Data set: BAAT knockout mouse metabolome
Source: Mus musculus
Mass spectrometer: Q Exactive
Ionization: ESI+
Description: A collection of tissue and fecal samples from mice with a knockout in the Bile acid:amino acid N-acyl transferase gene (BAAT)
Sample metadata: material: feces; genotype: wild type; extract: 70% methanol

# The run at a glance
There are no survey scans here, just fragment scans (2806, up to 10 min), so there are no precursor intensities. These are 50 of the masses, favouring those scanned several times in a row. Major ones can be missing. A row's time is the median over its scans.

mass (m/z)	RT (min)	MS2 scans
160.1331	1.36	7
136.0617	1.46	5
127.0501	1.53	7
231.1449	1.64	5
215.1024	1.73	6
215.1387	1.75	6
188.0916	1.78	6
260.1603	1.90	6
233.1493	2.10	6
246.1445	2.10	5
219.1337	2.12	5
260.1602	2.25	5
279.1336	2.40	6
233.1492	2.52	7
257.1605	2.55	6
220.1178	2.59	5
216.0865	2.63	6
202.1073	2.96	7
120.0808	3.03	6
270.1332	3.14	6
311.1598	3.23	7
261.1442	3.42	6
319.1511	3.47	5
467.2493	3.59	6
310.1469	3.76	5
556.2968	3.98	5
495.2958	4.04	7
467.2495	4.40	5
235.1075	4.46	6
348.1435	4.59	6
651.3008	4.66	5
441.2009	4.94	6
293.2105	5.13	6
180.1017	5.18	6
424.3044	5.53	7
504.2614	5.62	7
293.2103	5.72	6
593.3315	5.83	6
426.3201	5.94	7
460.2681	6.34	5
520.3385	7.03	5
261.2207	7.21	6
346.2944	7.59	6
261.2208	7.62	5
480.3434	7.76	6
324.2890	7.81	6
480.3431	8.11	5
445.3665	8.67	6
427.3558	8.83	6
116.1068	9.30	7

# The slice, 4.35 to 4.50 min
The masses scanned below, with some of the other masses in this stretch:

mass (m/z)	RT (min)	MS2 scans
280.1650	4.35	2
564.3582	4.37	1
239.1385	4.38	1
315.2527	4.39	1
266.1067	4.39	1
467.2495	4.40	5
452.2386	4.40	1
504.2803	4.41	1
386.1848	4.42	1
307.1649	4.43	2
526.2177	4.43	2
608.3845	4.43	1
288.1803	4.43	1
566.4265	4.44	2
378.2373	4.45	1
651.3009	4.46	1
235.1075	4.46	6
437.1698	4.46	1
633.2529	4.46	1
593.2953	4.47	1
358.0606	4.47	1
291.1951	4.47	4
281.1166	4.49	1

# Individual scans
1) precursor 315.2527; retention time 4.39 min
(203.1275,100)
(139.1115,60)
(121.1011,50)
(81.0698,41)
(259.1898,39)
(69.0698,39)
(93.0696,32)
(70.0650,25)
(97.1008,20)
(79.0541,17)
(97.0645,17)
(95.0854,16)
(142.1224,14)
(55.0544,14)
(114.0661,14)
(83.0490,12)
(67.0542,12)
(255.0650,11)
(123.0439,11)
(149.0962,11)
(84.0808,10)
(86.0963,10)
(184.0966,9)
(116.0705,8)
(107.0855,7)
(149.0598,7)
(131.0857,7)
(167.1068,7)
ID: Neutral losses: C4H8 to 259.1898. By mass alone: 139.1115 C9H15O+, 114.0661 C4H8N3O+, 107.0855 C8H11+, 97.1008 C7H13+, 97.0645 C6H9O+, 95.0854 C7H11+, 93.0696 C7H9+, 86.0963 C5H12N+, 84.0808 C5H10N+, 83.0490 C5H7O+, 81.0698 C6H9+, 79.0541 C6H7+, 70.0650 C4H8N+, 69.0698 C5H9+, 67.0542 C5H7+, 55.0544 C4H7+. Commonly read as 70.0650 (proline immonium), though other structures fit. No formula scored well. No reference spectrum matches.

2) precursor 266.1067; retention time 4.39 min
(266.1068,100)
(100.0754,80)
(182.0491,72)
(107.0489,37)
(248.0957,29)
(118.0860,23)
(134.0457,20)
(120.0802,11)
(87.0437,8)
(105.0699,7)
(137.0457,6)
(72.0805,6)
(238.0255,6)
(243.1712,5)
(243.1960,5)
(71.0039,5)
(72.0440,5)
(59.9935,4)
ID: Tentatively CSc1nc(NCC=C(C)CO)c2[nH]cnc2n1 (C11H15N5OS, [M+H]+). Estimated probability 0.65.
Assigned peaks: 72.0440 = C3H6NO+; 72.0805 = C4H10N+; 100.0754 = C5H10NO+; 105.0699 = C8H9+; 107.0489 = C7H7O+; 120.0802 = C8H10N+; 134.0457 = C5H4N5+; 137.0457 = C5H5N4O+; 182.0491 = C6H8N5S+; 248.0957 = C11H14N5S+; 266.1068 = precursor
Ranked candidates for C11H15N5OS [M+H]+: CSc1nc(NCC=C(C)CO)c2[nH]cnc2n1, p=0.65; C=C(C)CC(O)Nc1nc(SC)nc2nc[nH]c12, p=0.03; not listed, p=0.32

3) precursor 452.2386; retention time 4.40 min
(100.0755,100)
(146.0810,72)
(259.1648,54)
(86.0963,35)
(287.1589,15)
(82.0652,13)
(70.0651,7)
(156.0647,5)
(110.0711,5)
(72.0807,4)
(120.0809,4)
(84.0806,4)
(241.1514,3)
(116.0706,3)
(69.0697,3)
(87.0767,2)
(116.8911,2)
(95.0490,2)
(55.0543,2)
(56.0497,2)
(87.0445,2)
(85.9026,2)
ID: C22H34N3O7+; most likely C22H33N3O7 as [M+H]+. No structure assigned. Estimated probability 0.89. Class: Carboxylic acids and derivatives.
Assigned peaks: 70.0651 = C4H8N+; 72.0807 = C4H10N+; 82.0652 = C5H8N+; 84.0806 = C5H10N+; 86.0963 = C5H12N+; 100.0755 = C5H10NO+; 110.0711 = C5H8N3+; 120.0809 = C8H10N+; 146.0810 = C6H12NO3+; 156.0647 = C7H10NO3+; 259.1648 = C12H23N2O4+; 287.1589 = C13H23N2O5+

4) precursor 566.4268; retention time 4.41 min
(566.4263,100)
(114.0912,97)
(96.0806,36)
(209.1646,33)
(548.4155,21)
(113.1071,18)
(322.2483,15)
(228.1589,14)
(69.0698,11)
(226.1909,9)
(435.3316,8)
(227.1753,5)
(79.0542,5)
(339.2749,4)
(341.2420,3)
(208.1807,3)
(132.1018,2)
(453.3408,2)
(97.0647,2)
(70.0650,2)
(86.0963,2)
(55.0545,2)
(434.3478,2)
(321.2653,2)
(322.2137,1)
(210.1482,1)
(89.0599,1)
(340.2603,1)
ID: Tentatively O=C1CCCCCNC(=O)CCCCCNC(=O)CCCCCNC(=O)CCCCCNC(=O)CCCCCN1 (C30H55N5O5, [M+H]+). Estimated probability 0.57.
Assigned peaks: 69.0698 = C5H9+; 79.0542 = C6H7+; 96.0806 = C6H10N+; 113.1071 = C6H13N2+; 114.0912 = C6H12NO+; 209.1646 = C12H21N2O+; 226.1909 = C12H24N3O+; 227.1753 = C12H23N2O2+; 228.1589 = C12H22NO3+; 322.2483 = C18H32N3O2+; 435.3316 = C24H43N4O3+; 548.4155 = C30H54N5O4+; 566.4263 = precursor
Ranked candidates for C30H55N5O5 [M+H]+: O=C1CCCCCNC(=O)CCCCCNC(=O)CCCCCNC(=O)CCCCCNC(=O)CCCCCN1, p=0.57; not listed, p=0.43

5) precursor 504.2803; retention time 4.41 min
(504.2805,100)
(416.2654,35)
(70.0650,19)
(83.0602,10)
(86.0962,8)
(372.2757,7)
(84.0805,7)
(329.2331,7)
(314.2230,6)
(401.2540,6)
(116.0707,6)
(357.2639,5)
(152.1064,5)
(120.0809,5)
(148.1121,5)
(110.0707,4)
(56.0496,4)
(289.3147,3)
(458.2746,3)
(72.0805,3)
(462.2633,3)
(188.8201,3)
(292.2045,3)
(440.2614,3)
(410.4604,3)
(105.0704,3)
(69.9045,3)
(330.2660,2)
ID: Tentative composition C25H38N5O6+. Estimated probability 0.65.
Assigned peaks: 56.0496 = C3H6N+; 70.0650 = C4H8N+; 72.0805 = C4H10N+; 83.0602 = C4H7N2+; 84.0805 = C5H10N+; 86.0962 = C5H12N+; 105.0704 = C8H9+; 110.0707 = C5H8N3+; 116.0707 = C5H10NO2+; 120.0809 = C8H10N+; 148.1121 = C10H14N+; 152.1064 = C9H14NO+; 292.2045 = C21H26N+; 314.2230 = C19H28N3O+; 372.2757 = C21H34N5O+; 401.2540 = C22H33N4O3+; 416.2654 = C22H34N5O3+; 458.2746 = C24H36N5O4+; 504.2805 = precursor

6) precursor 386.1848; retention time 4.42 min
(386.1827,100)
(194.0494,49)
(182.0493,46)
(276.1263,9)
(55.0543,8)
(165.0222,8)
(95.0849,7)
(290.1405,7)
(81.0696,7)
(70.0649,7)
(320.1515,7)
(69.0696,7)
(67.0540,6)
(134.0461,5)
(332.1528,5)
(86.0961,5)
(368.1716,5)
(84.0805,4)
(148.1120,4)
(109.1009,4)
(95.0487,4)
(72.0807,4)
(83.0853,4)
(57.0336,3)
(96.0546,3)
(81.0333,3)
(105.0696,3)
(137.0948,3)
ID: Neutral losses: 3 H2O to 332.1528. By mass alone: 148.1120 C10H14N+, 134.0461 C5H4N5+, 109.1009 C8H13+, 105.0696 C8H9+, 95.0849 C7H11+, 86.0961 C5H12N+, 84.0805 C5H10N+, 83.0853 C6H11+, 81.0696 C6H9+, 81.0333 C5H5O+, 72.0807 C4H10N+, 70.0649 C4H8N+, 69.0696 C5H9+, 67.0540 C5H7+, 57.0336 C3H5O+, 55.0543 C4H7+. Candidate ion formulas, none certain: C16H28N5O4S+, score 0.34; C15H34NO6P2+, score 0.15. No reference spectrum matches.

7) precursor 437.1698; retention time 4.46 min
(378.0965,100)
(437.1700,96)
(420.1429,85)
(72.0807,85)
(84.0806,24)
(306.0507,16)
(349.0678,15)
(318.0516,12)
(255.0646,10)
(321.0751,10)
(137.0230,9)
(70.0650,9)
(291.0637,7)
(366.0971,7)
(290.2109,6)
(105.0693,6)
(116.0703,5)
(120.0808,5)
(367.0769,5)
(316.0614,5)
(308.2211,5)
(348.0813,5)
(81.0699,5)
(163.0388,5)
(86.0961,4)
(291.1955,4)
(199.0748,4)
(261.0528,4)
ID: C24H25N2O6+; most likely C24H24N2O6 as [M+H]+. No structure assigned. Estimated probability 0.85.
Assigned peaks: 70.0650 = C4H8N+; 72.0807 = C4H10N+; 81.0699 = C6H9+; 84.0806 = C5H10N+; 86.0961 = C5H12N+; 105.0693 = C8H9+; 116.0703 = C5H10NO2+; 120.0808 = C8H10N+; 137.0230 = C7H5O3+; 163.0388 = C9H7O3+; 199.0748 = C13H11O2+; 255.0646 = C15H11O4+; 291.0637 = C18H11O4+; 306.0507 = C18H10O5+•; 318.0516 = C19H10O5+•; 321.0751 = C19H13O5+; 366.0971 = C20H16NO6+; 378.0965 = C21H16NO6+; 420.1429 = C24H22NO6+; 437.1700 = precursor

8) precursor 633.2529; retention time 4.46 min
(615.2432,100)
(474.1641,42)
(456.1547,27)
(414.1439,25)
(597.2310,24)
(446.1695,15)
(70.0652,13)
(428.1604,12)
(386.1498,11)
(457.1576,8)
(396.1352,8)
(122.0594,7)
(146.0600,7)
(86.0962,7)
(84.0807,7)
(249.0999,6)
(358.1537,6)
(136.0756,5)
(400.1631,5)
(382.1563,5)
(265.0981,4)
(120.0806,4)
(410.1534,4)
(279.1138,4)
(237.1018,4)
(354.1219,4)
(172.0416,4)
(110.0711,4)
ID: C33H37N4O9+; most likely C33H36N4O9 as [M+H]+. No structure assigned. Estimated probability 0.83.
Assigned peaks: 70.0652 = C4H8N+; 84.0807 = C5H10N+; 86.0962 = C5H12N+; 120.0806 = C8H10N+; 122.0594 = C7H8NO+; 136.0756 = C8H10NO+; 146.0600 = C9H8NO+; 358.1537 = C22H20N3O2+; 386.1498 = C23H20N3O3+; 414.1439 = C24H20N3O4+; 428.1604 = C25H22N3O4+; 446.1695 = C25H24N3O5+; 456.1547 = C26H22N3O5+; 474.1641 = C26H24N3O6+; 597.2310 = C33H33N4O7+; 615.2432 = C33H35N4O8+

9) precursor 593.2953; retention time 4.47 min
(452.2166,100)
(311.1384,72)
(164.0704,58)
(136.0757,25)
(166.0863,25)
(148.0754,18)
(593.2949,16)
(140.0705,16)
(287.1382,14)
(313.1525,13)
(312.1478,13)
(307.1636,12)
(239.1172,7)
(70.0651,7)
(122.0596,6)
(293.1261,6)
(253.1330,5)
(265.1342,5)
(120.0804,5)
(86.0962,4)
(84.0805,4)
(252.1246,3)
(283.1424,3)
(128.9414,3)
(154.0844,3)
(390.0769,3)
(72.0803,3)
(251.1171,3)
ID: C32H41N4O7+; most likely C32H40N4O7 as [M+H]+. No structure assigned. Estimated probability 0.85. Class: Tetrapyrroles and derivatives.
Assigned peaks: 70.0651 = C4H8N+; 120.0804 = C8H10N+; 122.0596 = C7H8NO+; 136.0757 = C8H10NO+; 140.0705 = C7H10NO2+; 148.0754 = C9H10NO+; 164.0704 = C9H10NO2+; 166.0863 = C9H12NO2+; 239.1172 = C15H15N2O+; 253.1330 = C16H17N2O+; 265.1342 = C17H17N2O+; 287.1382 = C16H19N2O3+; 307.1636 = C16H23N2O4+; 311.1384 = C18H19N2O3+; 312.1478 = C21H18N3+; 313.1525 = C15H23NO6+•; 452.2166 = C25H30N3O5+; 593.2949 = precursor

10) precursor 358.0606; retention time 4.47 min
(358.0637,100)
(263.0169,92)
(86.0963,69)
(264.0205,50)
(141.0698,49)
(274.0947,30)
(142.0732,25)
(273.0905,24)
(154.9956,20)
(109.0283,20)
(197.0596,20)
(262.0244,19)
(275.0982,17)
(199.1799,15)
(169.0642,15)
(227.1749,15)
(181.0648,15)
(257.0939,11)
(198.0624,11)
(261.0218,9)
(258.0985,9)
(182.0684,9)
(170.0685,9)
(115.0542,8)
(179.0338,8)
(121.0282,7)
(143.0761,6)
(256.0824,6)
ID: Reads as metal adduct ion. Estimated probability 0.66.

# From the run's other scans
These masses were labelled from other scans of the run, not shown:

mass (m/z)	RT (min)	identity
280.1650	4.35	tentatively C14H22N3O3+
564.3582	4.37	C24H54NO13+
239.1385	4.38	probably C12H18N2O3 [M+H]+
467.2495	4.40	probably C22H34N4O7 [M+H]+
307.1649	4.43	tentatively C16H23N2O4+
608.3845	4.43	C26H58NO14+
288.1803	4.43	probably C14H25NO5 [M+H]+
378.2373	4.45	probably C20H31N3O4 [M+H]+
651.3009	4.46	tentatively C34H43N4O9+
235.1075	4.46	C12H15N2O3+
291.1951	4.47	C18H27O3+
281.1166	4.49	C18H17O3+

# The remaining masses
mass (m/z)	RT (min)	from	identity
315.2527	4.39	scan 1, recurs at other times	unlabelled (perhaps background, or a peak's tail)
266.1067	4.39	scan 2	tentatively CSc1nc(NCC=C(C)CO)c2[nH]cnc2n1, C11H15N5OS [M+H]+
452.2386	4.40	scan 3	probably C22H33N3O7 [M+H]+
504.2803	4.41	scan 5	tentatively C25H38N5O6+
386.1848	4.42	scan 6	unlabelled
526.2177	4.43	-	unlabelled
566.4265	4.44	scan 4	tentatively O=C1CCCCCNC(=O)CCCCCNC(=O)CCCCCNC(=O)CCCCCNC(=O)CCCCCN1, C30H55N5O5 [M+H]+, usually a lab contaminant
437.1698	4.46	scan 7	probably C24H24N2O6 [M+H]+
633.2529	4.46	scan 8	probably C33H36N4O9 [M+H]+
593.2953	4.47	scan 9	probably C32H40N4O7 [M+H]+
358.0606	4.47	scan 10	probably a metal adduct ion